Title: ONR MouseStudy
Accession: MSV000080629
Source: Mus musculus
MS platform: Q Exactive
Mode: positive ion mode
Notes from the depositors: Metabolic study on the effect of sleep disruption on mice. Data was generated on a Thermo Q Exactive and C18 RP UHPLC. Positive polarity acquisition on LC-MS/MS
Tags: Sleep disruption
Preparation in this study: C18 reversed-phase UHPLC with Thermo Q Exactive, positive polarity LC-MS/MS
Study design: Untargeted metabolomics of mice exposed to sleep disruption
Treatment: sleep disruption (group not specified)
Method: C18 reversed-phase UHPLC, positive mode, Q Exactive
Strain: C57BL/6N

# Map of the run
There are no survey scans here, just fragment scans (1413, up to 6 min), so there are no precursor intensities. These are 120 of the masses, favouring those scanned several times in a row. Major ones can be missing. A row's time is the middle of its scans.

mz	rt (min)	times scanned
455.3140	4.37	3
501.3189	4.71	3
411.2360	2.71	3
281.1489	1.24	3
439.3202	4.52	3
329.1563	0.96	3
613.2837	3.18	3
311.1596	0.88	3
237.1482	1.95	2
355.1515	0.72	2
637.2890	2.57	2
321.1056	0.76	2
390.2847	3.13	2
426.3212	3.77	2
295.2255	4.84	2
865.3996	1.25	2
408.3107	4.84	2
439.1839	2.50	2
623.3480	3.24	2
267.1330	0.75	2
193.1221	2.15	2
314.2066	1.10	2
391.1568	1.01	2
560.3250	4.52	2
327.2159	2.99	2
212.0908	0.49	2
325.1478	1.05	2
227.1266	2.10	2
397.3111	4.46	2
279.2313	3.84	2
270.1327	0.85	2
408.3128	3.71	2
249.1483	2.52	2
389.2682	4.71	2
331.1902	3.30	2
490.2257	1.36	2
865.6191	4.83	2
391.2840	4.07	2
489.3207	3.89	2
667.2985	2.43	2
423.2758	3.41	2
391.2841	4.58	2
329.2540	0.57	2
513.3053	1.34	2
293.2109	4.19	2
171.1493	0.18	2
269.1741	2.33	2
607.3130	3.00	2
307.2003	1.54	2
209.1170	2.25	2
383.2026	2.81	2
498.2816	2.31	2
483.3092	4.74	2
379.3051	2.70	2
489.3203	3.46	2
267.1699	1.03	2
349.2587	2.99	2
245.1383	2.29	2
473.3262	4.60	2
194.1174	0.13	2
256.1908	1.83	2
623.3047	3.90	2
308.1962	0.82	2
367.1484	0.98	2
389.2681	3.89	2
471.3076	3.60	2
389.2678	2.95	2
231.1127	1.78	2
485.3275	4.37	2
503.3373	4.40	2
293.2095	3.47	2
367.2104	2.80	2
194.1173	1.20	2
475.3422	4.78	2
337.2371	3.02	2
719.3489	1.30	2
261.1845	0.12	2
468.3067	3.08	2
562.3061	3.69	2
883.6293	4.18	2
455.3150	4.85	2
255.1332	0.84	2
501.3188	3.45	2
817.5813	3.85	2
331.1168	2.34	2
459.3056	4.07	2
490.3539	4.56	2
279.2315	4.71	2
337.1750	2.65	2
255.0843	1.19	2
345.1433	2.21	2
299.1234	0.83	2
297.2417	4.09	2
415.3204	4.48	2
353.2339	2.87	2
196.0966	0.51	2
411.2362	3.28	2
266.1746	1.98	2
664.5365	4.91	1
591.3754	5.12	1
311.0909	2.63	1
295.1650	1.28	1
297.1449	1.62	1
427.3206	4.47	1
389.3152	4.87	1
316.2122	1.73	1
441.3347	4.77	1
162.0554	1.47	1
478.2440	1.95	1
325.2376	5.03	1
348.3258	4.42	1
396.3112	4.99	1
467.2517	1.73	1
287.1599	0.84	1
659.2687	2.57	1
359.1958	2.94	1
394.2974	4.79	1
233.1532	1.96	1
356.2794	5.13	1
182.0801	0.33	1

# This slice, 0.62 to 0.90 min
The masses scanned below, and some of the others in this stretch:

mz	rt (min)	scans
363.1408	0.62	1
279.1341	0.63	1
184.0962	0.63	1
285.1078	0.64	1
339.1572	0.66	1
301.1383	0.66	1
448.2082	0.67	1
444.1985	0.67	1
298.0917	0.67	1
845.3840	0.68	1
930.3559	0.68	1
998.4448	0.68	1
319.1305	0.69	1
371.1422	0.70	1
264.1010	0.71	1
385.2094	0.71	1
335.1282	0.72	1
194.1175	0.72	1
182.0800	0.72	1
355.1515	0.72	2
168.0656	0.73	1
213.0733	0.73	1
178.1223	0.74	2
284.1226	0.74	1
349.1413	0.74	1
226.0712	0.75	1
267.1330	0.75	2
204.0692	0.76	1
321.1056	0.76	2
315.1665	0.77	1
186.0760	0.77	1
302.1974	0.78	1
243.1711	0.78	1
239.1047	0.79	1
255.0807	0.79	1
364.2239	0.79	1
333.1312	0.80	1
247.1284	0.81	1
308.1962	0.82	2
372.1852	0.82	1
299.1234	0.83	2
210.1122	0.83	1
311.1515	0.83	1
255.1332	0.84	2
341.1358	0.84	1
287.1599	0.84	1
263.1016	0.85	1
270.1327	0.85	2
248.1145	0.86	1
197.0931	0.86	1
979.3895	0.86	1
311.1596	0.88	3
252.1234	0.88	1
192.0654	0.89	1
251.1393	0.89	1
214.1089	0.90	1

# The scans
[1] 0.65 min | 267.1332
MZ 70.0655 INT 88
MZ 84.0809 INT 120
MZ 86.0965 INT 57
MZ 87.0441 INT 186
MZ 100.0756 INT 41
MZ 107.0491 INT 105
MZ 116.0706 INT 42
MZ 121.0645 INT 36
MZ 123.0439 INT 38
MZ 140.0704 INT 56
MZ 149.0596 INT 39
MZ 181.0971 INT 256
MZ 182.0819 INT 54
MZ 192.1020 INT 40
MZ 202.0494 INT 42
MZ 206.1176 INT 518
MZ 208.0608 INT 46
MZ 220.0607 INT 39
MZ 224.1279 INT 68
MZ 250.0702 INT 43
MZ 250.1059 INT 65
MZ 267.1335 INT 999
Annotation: Ion C13H19N2O4+, likely [M+H]+ of C13H18N2O4; structure open.
Assigned peaks:
- 267.1335 C13H19N2O4+ precursor
- 224.1279 C12H18NO3+ (HNCO lost)
- 208.0608 C10H10NO4+ (C3H9N lost)
- 206.1176 C12H16NO2+ (CH3NO2 lost)
- 192.1020 C11H14NO2+ (C2H5NO2 lost)
- 182.0819 C9H12NO3+ (C4H7NO lost)
- 181.0971 C9H13N2O2+ (C4H6O2 lost)
- 149.0596 C9H9O2+
- 140.0704 C7H10NO2+
- 123.0439 C7H7O2+
- 121.0645 C8H9O+
- 116.0706 C5H10NO2+
- 107.0491 C7H7O+
- 100.0756 C5H10NO+
- 87.0441 C4H7O2+
- 86.0965 C5H12N+
- 84.0809 C5H10N+
- 70.0655 C4H8N+
Chance of each structure for C13H18N2O4 [M+H]+:
- 41% 2-(4-aminobutanoylamino)-3-(4-hydroxyphenyl)propanoic acid, NCCCC(=O)NC(Cc1ccc(O)cc1)C(=O)O
- 12% CC(CC(N)=O)NC(Cc1ccc(O)cc1)C(=O)O
- 47% none of these

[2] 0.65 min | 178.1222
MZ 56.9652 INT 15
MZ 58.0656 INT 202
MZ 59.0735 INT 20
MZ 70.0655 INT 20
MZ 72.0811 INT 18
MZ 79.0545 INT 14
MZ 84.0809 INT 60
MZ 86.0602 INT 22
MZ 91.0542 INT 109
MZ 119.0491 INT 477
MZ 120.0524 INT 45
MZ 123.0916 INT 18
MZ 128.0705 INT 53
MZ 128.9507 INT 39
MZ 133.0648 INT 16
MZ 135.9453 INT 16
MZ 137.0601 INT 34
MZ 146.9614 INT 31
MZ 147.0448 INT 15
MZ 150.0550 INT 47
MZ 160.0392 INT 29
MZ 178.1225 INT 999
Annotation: The ion is C11H16NO+.
Assigned peaks:
- 178.1225 C11H16NO+ precursor
- 119.0491 C8H7O+ (C3H9N lost)
- 91.0542 C7H7+ (C4H9NO lost)
- 86.0602 C4H8NO+ (C7H8 lost)
- 84.0809 C5H10N+ (C6H6O lost)
- 70.0655 C4H8N+
- 58.0656 C3H8N+
Chance of each structure for C11H16NO [M]+:
- 38% (2-formylphenyl)methyl-trimethylazanium, C[N+](C)(C)Cc1ccccc1C=O
- 18% (3-formylphenyl)methyl-trimethylazanium, C[N+](C)(C)Cc1cccc(C=O)c1
- 8% trimethyl(phenacyl)azanium, C[N+](C)(C)CC(=O)c1ccccc1
- 5% (4-formylphenyl)methyl-trimethylazanium, C[N+](C)(C)Cc1ccc(C=O)cc1
- 31% none of these

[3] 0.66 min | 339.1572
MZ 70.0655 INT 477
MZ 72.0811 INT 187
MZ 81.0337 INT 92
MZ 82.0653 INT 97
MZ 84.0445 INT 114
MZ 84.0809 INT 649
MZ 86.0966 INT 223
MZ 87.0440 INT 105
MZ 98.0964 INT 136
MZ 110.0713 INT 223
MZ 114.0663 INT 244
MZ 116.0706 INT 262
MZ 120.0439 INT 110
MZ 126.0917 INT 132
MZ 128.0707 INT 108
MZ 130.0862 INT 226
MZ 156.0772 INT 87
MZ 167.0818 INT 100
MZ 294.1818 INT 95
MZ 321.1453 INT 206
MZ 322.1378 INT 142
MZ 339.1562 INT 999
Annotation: Best ion formula, uncertain: C16H24ClN4O2+. A better scan would help confirm this.
Assigned peaks:
- 339.1562 C16H24ClN4O2+ precursor
- 167.0818 C8H11N2O2+
- 156.0772 C6H10N3O2+
- 130.0862 C6H12NO2+
- 128.0707 C6H10NO2+
- 126.0917 C7H12NO+
- 120.0439 C7H6NO+
- 116.0706 C5H10NO2+
- 114.0663 C4H8N3O+
- 110.0713 C5H8N3+
- 98.0964 C6H12N+
- 87.0440 C4H7O2+
- 86.0966 C5H12N+
- 84.0809 C5H10N+
- 84.0445 C4H6NO+
- 82.0653 C5H8N+
- 81.0337 C5H5O+
- 72.0811 C4H10N+
- 70.0655 C4H8N+

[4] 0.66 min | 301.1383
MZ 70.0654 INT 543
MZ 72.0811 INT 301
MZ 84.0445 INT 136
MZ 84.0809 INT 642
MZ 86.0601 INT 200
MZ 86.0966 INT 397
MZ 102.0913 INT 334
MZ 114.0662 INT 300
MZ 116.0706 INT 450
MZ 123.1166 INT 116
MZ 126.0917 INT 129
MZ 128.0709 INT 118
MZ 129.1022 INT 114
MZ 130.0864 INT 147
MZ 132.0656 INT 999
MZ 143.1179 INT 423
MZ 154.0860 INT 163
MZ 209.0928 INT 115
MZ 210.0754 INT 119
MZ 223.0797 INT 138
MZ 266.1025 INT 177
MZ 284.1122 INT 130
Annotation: Ion C13H21N2O6+, likely [M+H]+ of C13H20N2O6; structure open. Likely class: Carboxylic acids and derivatives.
Assigned peaks:
- 284.1122 C13H18NO6+ (NH3 lost)
- 266.1025 C13H16NO5+ (H2O + NH3 lost)
- 210.0754 C10H12NO4+ (C3H9NO2 lost)
- 209.0928 C10H13N2O3+ (C3H8O3 lost)
- 154.0860 C8H12NO2+
- 143.1179 C7H15N2O+
- 132.0656 C5H10NO3+
- 130.0864 C6H12NO2+
- 129.1022 C6H13N2O+
- 128.0709 C6H10NO2+
- 126.0917 C7H12NO+
- 123.1166 C9H15+
- 116.0706 C5H10NO2+
- 102.0913 C5H12NO+
- 86.0966 C5H12N+
- 86.0601 C4H8NO+
- 84.0809 C5H10N+
- 84.0445 C4H6NO+
- 72.0811 C4H10N+
- 70.0654 C4H8N+

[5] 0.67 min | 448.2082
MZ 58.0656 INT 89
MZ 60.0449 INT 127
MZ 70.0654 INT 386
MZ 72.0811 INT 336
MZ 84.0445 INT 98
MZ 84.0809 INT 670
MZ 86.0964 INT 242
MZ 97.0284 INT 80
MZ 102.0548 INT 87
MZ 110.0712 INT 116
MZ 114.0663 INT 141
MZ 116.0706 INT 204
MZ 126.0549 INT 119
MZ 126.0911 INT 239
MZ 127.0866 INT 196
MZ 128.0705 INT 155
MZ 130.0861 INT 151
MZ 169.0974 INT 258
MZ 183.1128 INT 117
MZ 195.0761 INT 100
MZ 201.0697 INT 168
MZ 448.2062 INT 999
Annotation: Low-mass fragments fit 127.0866 C6H11N2O+, 116.0706 C5H10NO2+, 110.0712 C5H8N3+, 102.0548 C4H8NO2+, 97.0284 C5H5O2+, 86.0964 C5H12N+, 84.0809 C5H10N+, 84.0445 C4H6NO+, 72.0811 C4H10N+, 70.0654 C4H8N+, 60.0449 C2H6NO+, 58.0656 C3H8N+. Commonly read as 110.0712 (histidine immonium), 86.0964 (leucine or isoleucine immonium), 84.0809 (lysine or pipecolate immonium), though other structures fit. Ranked ion formulas (unconfirmed): C22H30N3O7+ 0.36. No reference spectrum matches.

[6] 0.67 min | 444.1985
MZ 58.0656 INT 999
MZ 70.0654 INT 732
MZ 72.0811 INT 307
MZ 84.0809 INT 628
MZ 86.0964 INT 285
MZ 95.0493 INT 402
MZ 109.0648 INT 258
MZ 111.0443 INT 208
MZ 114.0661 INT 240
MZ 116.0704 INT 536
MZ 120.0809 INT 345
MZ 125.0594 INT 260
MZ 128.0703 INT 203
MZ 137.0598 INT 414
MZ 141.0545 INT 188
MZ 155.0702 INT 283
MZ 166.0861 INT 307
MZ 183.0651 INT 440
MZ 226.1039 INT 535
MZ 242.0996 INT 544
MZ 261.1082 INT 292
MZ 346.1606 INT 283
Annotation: Low-mass fragments fit 120.0809 C8H10N+, 116.0704 C5H10NO2+, 114.0661 C4H8N3O+, 111.0443 C6H7O2+, 109.0648 C7H9O+, 95.0493 C6H7O+, 86.0964 C5H12N+, 84.0809 C5H10N+, 72.0811 C4H10N+, 70.0654 C4H8N+, 58.0656 C3H8N+. Commonly read as 120.0809 (phenylalanine immonium), 86.0964 (leucine or isoleucine immonium), 84.0809 (lysine or pipecolate immonium), though other structures fit. Ranked ion formulas (unconfirmed): C20H34N3O4S2+ 0.14; C19H30N3O9+ 0.09. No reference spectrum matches.

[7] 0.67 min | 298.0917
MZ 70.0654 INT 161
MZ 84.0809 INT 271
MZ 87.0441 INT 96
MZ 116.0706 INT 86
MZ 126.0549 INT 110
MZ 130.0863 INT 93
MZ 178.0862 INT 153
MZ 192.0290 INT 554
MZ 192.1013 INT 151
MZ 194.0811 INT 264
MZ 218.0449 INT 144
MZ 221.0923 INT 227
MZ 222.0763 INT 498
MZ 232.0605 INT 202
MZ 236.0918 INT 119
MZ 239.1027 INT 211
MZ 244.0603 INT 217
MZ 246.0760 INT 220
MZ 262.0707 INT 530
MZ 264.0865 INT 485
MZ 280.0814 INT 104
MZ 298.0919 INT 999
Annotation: Best ion formula, uncertain: C13H16NO7+.
Assigned peaks:
- 298.0919 C13H16NO7+ precursor
- 280.0814 C13H14NO6+ (H2O lost)
- 262.0707 C13H12NO5+ (2 H2O lost)
- 244.0603 C13H10NO4+ (3 H2O lost)
- 236.0918 C12H14NO4+ (CH2O3 lost)
- 232.0605 C12H10NO4+
- 222.0763 C11H12NO4+ (C2H4O3 lost)
- 218.0449 C11H8NO4+
- 194.0811 C10H12NO3+
- 192.1013 C11H14NO2+
- 192.0290 C9H6NO4+
- 178.0862 C10H12NO2+
- 130.0863 C6H12NO2+
- 126.0549 C6H8NO2+
- 116.0706 C5H10NO2+
- 87.0441 C4H7O2+
- 84.0809 C5H10N+
- 70.0654 C4H8N+

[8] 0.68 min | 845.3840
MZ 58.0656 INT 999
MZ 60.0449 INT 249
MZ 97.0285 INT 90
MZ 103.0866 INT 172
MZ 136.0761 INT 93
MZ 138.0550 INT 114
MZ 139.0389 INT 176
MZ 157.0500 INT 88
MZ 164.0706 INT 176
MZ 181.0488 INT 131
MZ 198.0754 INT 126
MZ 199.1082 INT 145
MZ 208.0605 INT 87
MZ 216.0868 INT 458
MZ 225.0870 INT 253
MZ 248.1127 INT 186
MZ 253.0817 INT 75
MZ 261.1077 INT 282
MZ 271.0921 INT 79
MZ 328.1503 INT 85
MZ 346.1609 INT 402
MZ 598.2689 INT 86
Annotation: Low-mass fragments fit 138.0550 C7H8NO2+, 136.0761 C8H10NO+, 103.0866 C4H11N2O+, 97.0285 C5H5O2+, 60.0449 C2H6NO+, 58.0656 C3H8N+. Formula: undetermined. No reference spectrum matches.

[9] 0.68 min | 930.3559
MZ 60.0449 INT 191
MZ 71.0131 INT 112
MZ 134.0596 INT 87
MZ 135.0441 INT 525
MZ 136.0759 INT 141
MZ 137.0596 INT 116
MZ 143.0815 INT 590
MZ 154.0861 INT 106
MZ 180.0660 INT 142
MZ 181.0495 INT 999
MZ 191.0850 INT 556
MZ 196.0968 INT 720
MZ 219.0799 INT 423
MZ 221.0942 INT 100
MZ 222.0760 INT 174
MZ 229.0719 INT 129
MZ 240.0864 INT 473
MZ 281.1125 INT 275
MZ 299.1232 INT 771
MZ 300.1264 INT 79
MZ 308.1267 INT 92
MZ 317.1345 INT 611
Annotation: Low-mass fragments fit 143.0815 C6H11N2O2+, 136.0759 C8H10NO+, 71.0131 C3H3O2+, 60.0449 C2H6NO+. Formula: undetermined. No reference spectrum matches.

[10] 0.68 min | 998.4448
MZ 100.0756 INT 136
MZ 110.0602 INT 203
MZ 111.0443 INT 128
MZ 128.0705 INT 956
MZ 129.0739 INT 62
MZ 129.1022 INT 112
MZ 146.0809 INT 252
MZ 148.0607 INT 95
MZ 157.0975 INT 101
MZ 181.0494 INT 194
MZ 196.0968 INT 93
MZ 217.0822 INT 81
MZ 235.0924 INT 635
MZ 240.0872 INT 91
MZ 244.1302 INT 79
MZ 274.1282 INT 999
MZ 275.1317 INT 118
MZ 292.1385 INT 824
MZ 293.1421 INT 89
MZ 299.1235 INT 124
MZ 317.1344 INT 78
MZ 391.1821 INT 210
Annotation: Low-mass fragments fit 146.0809 C6H12NO3+, 129.1022 C6H13N2O+, 111.0443 C6H7O2+, 110.0602 C6H8NO+. Formula: undetermined. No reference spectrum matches.

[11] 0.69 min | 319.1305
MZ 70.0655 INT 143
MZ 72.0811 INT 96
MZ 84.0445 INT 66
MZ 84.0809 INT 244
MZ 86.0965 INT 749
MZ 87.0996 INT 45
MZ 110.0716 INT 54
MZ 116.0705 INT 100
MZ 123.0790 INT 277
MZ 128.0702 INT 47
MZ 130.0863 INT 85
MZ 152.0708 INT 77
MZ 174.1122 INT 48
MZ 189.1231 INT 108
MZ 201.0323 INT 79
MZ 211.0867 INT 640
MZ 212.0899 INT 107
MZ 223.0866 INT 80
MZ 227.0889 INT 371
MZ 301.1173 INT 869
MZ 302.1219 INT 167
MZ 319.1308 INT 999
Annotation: Ion C16H19N2O5+, likely [M+H]+ of C16H18N2O5; structure open.
Assigned peaks:
- 319.1308 C16H19N2O5+ precursor
- 301.1173 C16H17N2O4+ (H2O lost)
- 223.0866 C14H11N2O+
- 211.0867 C13H11N2O+
- 152.0708 C8H10NO2+
- 130.0863 C6H12NO2+
- 128.0702 C6H10NO2+
- 116.0705 C5H10NO2+
- 86.0965 C5H12N+
- 84.0809 C5H10N+
- 84.0445 C4H6NO+
- 72.0811 C4H10N+
- 70.0655 C4H8N+
Chance of each structure for C16H18N2O5 [M+H]+:
- 11% 1-(9H-pyrido[3,4-b]indol-1-yl)pentane-1,2,3,4,5-pentol, OCC(O)C(O)C(O)C(O)c1nccc2c1[nH]c1ccccc12 (in silico)
- 6% OCc1cc2c([nH]c3ccccc32)c(C(O)C(O)C(O)CO)n1
- 4% 1-(1H-perimidin-2-yl)pentane-1,2,3,4,5-pentol, OCC(O)C(O)C(O)C(O)C1=Nc2cccc3cccc(c23)N1
- 79% none of these

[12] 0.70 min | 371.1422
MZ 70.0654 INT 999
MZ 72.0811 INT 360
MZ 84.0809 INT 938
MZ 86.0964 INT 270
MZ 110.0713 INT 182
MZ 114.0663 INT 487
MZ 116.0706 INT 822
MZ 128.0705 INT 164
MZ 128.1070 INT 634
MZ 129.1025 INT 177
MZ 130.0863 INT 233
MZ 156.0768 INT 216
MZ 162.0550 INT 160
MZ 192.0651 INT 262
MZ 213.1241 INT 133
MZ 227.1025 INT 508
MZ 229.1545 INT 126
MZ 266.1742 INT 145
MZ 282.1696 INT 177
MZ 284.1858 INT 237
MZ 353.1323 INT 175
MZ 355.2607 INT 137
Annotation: Neutral losses: H2O to 353.1323. Low-mass fragments fit 130.0863 C6H12NO2+, 129.1025 C6H13N2O+, 128.1070 C7H14NO+, 116.0706 C5H10NO2+, 86.0964 C5H12N+, 84.0809 C5H10N+, 72.0811 C4H10N+, 70.0654 C4H8N+. Commonly read as 86.0964 (leucine or isoleucine immonium), 84.0809 (lysine or pipecolate immonium), 70.0654 (proline immonium), though other structures fit. Formula: undetermined. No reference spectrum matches.

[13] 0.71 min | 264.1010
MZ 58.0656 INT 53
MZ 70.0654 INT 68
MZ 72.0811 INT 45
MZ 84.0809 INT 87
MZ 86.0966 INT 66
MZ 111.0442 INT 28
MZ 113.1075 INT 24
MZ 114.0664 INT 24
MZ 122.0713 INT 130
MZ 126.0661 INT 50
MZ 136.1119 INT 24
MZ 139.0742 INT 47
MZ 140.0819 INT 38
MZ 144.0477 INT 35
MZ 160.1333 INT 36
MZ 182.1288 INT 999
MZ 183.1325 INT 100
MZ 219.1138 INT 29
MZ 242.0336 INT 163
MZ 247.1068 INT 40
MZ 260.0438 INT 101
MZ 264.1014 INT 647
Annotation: Low-mass fragments fit 126.0661 C5H8N3O+, 122.0713 C6H8N3+, 86.0966 C5H12N+, 84.0809 C5H10N+, 70.0654 C4H8N+, 58.0656 C3H8N+. Ranked ion formulas (unconfirmed): C9H18N3O4S+ 0.12. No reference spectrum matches.

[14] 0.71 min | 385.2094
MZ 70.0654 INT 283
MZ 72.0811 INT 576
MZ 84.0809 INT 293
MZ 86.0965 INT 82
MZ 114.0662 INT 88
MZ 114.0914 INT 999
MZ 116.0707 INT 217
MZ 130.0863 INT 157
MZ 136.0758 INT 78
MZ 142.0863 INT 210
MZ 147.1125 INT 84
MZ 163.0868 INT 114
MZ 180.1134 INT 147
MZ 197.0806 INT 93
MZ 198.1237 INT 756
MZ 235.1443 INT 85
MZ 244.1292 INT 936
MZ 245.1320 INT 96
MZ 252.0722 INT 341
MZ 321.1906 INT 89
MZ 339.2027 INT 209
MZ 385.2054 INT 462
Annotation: Low-mass fragments fit 147.1125 C6H15N2O2+, 142.0863 C7H12NO2+, 136.0758 C8H10NO+, 130.0863 C6H12NO2+, 116.0707 C5H10NO2+, 114.0914 C6H12NO+, 114.0662 C4H8N3O+, 86.0965 C5H12N+, 84.0809 C5H10N+, 72.0811 C4H10N+, 70.0654 C4H8N+. Commonly read as 84.0809 (lysine or pipecolate immonium), 70.0654 (proline immonium), though other structures fit. Ranked ion formulas (unconfirmed): C17H29N4O6+ 0.11. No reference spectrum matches.

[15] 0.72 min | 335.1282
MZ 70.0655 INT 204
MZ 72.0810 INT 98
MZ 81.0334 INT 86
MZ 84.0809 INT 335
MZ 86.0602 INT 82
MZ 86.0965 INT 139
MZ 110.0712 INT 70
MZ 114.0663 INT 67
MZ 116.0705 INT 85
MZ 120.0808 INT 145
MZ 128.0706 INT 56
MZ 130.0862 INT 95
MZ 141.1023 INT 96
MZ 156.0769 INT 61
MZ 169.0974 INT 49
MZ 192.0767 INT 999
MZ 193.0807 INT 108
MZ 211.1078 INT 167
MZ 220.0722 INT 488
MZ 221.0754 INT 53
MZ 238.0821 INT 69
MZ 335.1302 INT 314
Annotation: Low-mass fragments fit 141.1023 C7H13N2O+, 120.0808 C8H10N+, 116.0705 C5H10NO2+, 110.0712 C5H8N3+, 86.0965 C5H12N+, 86.0602 C4H8NO+, 84.0809 C5H10N+, 72.0810 C4H10N+, 70.0655 C4H8N+. Commonly read as 84.0809 (lysine or pipecolate immonium), 70.0655 (proline immonium), though other structures fit. Formula: undetermined. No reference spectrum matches.

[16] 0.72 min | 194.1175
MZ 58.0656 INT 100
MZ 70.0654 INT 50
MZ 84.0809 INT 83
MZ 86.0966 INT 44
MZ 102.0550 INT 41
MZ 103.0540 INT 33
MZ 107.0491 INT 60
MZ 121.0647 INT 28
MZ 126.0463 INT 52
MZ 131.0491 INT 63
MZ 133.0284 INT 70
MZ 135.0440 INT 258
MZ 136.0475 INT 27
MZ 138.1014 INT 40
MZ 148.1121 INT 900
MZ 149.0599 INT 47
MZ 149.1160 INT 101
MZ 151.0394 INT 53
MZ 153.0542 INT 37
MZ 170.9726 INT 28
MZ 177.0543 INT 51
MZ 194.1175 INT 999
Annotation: Ion C11H16NO2+, likely [M+H]+ of C11H15NO2; structure open. Likely class: Carboxylic acids and derivatives.
Assigned peaks:
- 194.1175 C11H16NO2+ precursor
- 149.0599 C9H9O2+ (C2H7N lost)
- 148.1121 C10H14N+ (CH2O2 lost)
- 135.0440 C8H7O2+ (C3H9N lost)
- 131.0491 C9H7O+
- 107.0491 C7H7O+ (C4H9NO lost)
- 102.0550 C4H8NO2+ (C7H8 lost)
- 86.0966 C5H12N+
- 84.0809 C5H10N+
- 70.0654 C4H8N+
- 58.0656 C3H8N+
Chance of each structure for C11H15NO2 [M+H]+:
- 27% N,N-Dimethyl-phenylalanine, CN(C)C(Cc1ccccc1)C(=O)O
- 73% none of these

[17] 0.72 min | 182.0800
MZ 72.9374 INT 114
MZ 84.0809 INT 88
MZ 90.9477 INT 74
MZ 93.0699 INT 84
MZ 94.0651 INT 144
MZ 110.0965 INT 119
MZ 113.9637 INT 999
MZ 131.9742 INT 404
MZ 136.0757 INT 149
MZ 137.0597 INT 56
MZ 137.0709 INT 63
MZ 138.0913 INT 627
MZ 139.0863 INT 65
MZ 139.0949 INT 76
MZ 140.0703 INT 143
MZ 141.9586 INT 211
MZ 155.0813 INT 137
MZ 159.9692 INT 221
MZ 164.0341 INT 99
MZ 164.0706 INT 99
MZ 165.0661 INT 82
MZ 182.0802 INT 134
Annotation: Best ion formula, uncertain: C9H12NO3+. A better scan would help confirm this. Much of the strong signal is not assigned to this ion.

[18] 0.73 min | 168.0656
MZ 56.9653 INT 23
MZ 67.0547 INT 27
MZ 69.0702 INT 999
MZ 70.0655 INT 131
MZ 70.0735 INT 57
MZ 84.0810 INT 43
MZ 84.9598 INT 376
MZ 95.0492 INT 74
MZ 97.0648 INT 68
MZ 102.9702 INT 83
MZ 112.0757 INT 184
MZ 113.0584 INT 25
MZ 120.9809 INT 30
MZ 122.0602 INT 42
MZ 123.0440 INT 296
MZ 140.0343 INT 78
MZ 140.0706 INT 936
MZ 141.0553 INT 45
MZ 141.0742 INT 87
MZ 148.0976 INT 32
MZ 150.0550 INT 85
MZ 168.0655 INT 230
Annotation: The ion is C8H10NO3+.
Assigned peaks:
- 168.0655 C8H10NO3+ precursor
- 150.0550 C8H8NO2+ (H2O lost)
- 141.0553 C7H9O3+ (HCN lost)
- 140.0706 C7H10NO2+ (CO lost)
- 140.0343 C6H6NO3+ (C2H4 lost)
- 123.0440 C7H7O2+ (CH3NO lost)
- 122.0602 C7H8NO+ (CH2O2 lost)
- 112.0757 C6H10NO+ (C2O2 lost)
- 97.0648 C6H9O+ (C2HNO2 lost)
- 95.0492 C6H7O+ (C2H3NO2 lost)
- 84.0810 C5H10N+ (C3O3 lost)
- 70.0655 C4H8N+ (C4H2O3 lost)
- 69.0702 C5H9+ (C3HNO3 lost)

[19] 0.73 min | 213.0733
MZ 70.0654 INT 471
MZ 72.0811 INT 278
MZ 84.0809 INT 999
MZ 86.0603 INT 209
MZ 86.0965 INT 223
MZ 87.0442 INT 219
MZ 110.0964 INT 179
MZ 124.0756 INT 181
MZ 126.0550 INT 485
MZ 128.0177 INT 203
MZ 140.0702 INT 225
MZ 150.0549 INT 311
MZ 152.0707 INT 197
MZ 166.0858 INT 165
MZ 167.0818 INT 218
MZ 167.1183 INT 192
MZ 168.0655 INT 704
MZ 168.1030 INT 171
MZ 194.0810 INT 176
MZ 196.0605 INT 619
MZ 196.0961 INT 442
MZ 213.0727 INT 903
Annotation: Low-mass fragments fit 87.0442 C4H7O2+, 70.0654 C4H8N+. Commonly read as 70.0654 (proline immonium), though other structures fit. Formula: undetermined. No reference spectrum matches.

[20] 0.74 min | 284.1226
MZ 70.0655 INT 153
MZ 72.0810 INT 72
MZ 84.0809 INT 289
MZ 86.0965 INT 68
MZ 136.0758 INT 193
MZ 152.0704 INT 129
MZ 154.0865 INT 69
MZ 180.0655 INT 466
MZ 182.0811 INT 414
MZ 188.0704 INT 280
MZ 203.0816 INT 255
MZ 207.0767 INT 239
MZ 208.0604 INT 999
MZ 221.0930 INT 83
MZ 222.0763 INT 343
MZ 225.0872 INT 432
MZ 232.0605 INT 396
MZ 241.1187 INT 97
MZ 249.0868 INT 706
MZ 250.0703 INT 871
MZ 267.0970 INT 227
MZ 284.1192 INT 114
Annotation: Best ion formula, uncertain: C12H18N3O5+. A better scan would help confirm this.
Assigned peaks:
- 267.0970 C12H15N2O5+ (NH3 lost)
- 249.0868 C12H13N2O4+ (H2O + NH3 lost)
- 241.1187 C11H17N2O4+ (HNCO lost)
- 225.0872 C10H13N2O4+ (C2H5NO lost)
- 222.0763 C11H12NO4+ (CH6N2O lost)
- 221.0930 C11H13N2O3+ (CH5NO2 lost)
- 208.0604 C10H10NO4+ (C2H8N2O lost)
- 207.0767 C10H11N2O3+ (C2H7NO2 lost)
- 203.0816 C11H11N2O2+
- 188.0704 C11H10NO2+
- 182.0811 C9H12NO3+
- 180.0655 C9H10NO3+
- 154.0865 C8H12NO2+
- 152.0704 C8H10NO2+
- 136.0758 C8H10NO+
- 86.0965 C5H12N+
- 84.0809 C5H10N+
- 72.0810 C4H10N+
- 70.0655 C4H8N+

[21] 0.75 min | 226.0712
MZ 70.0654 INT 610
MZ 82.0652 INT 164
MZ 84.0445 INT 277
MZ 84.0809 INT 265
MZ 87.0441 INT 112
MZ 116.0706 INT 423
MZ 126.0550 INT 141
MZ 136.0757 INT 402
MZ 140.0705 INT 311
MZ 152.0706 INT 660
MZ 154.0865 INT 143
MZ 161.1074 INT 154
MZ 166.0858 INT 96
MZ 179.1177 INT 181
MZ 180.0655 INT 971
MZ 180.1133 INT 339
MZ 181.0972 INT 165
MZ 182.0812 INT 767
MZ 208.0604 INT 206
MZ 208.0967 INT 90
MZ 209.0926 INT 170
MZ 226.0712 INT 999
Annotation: Ion C10H12NO5+, likely [M+H]+ of C10H11NO5; structure open.
Assigned peaks:
- 226.0712 C10H12NO5+ precursor
- 208.0604 C10H10NO4+ (H2O lost)
- 182.0812 C9H12NO3+ (CO2 lost)
- 180.0655 C9H10NO3+ (CH2O2 lost)
- 154.0865 C8H12NO2+ (C2O3 lost)
- 152.0706 C8H10NO2+ (C2H2O3 lost)
- 140.0705 C7H10NO2+ (C3H2O3 lost)
- 136.0757 C8H10NO+ (C2H2O4 lost)
- 126.0550 C6H8NO2+
- 87.0441 C4H7O2+
- 84.0445 C4H6NO+
- 82.0652 C5H8N+
- 70.0654 C4H8N+

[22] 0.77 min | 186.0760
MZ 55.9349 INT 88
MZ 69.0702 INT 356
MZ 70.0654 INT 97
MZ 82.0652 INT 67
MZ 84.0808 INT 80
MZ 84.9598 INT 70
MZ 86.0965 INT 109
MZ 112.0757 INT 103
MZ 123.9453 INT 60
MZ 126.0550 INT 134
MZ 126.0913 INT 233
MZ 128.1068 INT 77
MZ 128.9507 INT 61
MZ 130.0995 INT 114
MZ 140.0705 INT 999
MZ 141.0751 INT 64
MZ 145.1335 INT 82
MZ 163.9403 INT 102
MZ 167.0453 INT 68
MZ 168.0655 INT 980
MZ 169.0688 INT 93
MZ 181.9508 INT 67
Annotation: Ion C8H12NO4+, likely [M+H]+ of C8H11NO4; structure open.
Assigned peaks:
- 168.0655 C8H10NO3+ (H2O lost)
- 140.0705 C7H10NO2+ (CH2O2 lost)
- 126.0550 C6H8NO2+ (C2H4O2 lost)
- 112.0757 C6H10NO+ (C2H2O3 lost)
- 86.0965 C5H12N+ (C3O4 lost)
- 84.0808 C5H10N+
- 82.0652 C5H8N+
- 70.0654 C4H8N+
- 69.0702 C5H9+

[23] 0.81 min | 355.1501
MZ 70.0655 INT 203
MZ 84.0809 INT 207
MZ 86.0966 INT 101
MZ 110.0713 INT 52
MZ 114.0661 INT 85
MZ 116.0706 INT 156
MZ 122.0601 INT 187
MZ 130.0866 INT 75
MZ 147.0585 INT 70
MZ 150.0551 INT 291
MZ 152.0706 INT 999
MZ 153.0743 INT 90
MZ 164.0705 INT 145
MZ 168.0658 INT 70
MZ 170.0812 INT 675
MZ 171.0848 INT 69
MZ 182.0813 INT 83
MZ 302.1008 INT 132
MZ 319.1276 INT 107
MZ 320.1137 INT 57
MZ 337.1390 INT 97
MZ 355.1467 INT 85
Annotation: Ion C16H23N2O7+, likely [M+H]+ of C16H22N2O7; structure open.
Assigned peaks:
- 355.1467 C16H23N2O7+ precursor
- 337.1390 C16H21N2O6+ (H2O lost)
- 320.1137 C16H18NO6+ (H2O + NH3 lost)
- 319.1276 C16H19N2O5+ (2 H2O lost)
- 302.1008 C16H16NO5+ (2 H2O + NH3 lost)
- 182.0813 C9H12NO3+
- 170.0812 C8H12NO3+
- 168.0658 C8H10NO3+
- 164.0705 C9H10NO2+
- 152.0706 C8H10NO2+
- 150.0551 C8H8NO2+
- 130.0866 C6H12NO2+
- 122.0601 C7H8NO+
- 116.0706 C5H10NO2+
- 86.0966 C5H12N+
- 84.0809 C5H10N+
- 70.0655 C4H8N+

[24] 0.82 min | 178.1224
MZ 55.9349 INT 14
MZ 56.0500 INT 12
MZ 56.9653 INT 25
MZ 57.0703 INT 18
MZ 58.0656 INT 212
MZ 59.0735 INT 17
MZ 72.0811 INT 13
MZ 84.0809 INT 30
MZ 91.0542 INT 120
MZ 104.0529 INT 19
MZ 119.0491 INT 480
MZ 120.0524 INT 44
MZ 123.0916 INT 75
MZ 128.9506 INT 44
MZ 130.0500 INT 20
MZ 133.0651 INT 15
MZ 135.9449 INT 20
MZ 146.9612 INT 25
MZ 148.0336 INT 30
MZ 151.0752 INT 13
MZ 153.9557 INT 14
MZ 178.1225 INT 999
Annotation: The ion is C11H16NO+.
Assigned peaks:
- 178.1225 C11H16NO+ precursor
- 119.0491 C8H7O+ (C3H9N lost)
- 91.0542 C7H7+ (C4H9NO lost)
- 84.0809 C5H10N+ (C6H6O lost)
- 58.0656 C3H8N+
Chance of each structure for C11H16NO [M]+:
- 34% (3-formylphenyl)methyl-trimethylazanium, C[N+](C)(C)Cc1cccc(C=O)c1
- 27% (2-formylphenyl)methyl-trimethylazanium, C[N+](C)(C)Cc1ccccc1C=O
- 16% trimethyl(phenacyl)azanium, C[N+](C)(C)CC(=O)c1ccccc1
- 4% (4-formylphenyl)methyl-trimethylazanium, C[N+](C)(C)Cc1ccc(C=O)cc1
- 19% none of these

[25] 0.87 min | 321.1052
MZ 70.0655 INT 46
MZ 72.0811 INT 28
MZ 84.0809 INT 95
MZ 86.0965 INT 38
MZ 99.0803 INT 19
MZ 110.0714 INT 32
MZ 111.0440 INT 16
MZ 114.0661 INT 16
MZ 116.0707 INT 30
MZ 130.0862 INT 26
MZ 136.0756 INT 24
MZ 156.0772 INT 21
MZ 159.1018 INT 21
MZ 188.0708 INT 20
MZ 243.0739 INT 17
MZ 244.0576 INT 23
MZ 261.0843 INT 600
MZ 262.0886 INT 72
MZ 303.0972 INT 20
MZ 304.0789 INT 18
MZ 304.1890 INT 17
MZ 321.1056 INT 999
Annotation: The ion is C13H18N2NaO6+. Another ion of the same compound would help confirm this.
Assigned peaks:
- 321.1056 C13H18N2NaO6+ precursor
- 261.0843 C11H14N2NaO4+ (C2H4O2 lost)
- 130.0862 C6H12NO2+
- 116.0707 C5H10NO2+
- 86.0965 C5H12N+
- 84.0809 C5H10N+
- 72.0811 C4H10N+
- 70.0655 C4H8N+

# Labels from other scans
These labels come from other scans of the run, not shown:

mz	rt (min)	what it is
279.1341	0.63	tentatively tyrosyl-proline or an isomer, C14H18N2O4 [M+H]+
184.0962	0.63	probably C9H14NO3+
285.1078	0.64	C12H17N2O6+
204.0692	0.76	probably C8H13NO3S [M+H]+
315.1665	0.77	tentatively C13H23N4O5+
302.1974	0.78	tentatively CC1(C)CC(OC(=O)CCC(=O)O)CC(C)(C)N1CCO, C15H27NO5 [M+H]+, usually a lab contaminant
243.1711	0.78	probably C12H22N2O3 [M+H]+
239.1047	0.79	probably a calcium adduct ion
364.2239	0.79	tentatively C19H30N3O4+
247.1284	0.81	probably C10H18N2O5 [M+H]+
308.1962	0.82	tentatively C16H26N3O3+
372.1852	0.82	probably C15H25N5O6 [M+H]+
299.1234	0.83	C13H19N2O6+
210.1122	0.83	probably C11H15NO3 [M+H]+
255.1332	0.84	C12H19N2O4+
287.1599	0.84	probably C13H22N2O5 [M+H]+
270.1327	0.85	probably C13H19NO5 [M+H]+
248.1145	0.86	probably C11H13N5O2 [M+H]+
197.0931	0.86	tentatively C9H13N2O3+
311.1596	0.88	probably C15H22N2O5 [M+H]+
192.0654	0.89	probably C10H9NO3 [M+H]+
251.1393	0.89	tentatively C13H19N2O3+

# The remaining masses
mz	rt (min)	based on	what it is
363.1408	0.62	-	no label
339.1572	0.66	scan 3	tentatively C16H24ClN4O2+
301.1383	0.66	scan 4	probably C13H20N2O6 [M+H]+
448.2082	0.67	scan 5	no label
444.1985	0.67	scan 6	no label
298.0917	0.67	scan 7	tentatively C13H16NO7+
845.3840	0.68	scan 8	no label
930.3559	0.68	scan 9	no label
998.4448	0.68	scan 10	no label
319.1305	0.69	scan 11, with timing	probably [M+H-2H2O]+ of the molecule that gives 355.1515 (C16H22N2O7)
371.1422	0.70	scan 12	no label
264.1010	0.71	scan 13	no label
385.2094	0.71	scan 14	no label
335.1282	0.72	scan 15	no label
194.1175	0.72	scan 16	probably C11H15NO2 [M+H]+
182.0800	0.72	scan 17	tentatively C9H12NO3+ (the spectrum may be mixed)
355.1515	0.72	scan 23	probably C16H22N2O7 [M+H]+
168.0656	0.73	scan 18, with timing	probably [M+H-H2O]+ of the molecule that gives 186.0760 (C8H11NO4)
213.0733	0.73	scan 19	no label
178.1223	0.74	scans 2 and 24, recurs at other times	C11H16NO+ (perhaps background, or a peak's tail)
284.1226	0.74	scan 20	tentatively C12H18N3O5+
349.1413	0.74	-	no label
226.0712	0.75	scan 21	probably C10H11NO5 [M+H]+
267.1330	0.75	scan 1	probably C13H18N2O4 [M+H]+
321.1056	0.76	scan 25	probably C13H18N2NaO6+
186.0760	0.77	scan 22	probably C8H11NO4 [M+H]+
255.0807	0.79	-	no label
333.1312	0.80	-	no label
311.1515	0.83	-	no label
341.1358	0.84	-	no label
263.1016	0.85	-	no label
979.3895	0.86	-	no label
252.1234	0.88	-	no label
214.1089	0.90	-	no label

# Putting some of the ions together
- At 0.72 min, 2 masses probably come from one molecule, C16H22N2O7: 355.1515 [M+H]+ and 319.1305 [M+H-2H2O]+.
- At 0.77 min, 2 masses probably come from one molecule, C8H11NO4: 186.0760 [M+H]+ and 168.0656 [M+H-H2O]+.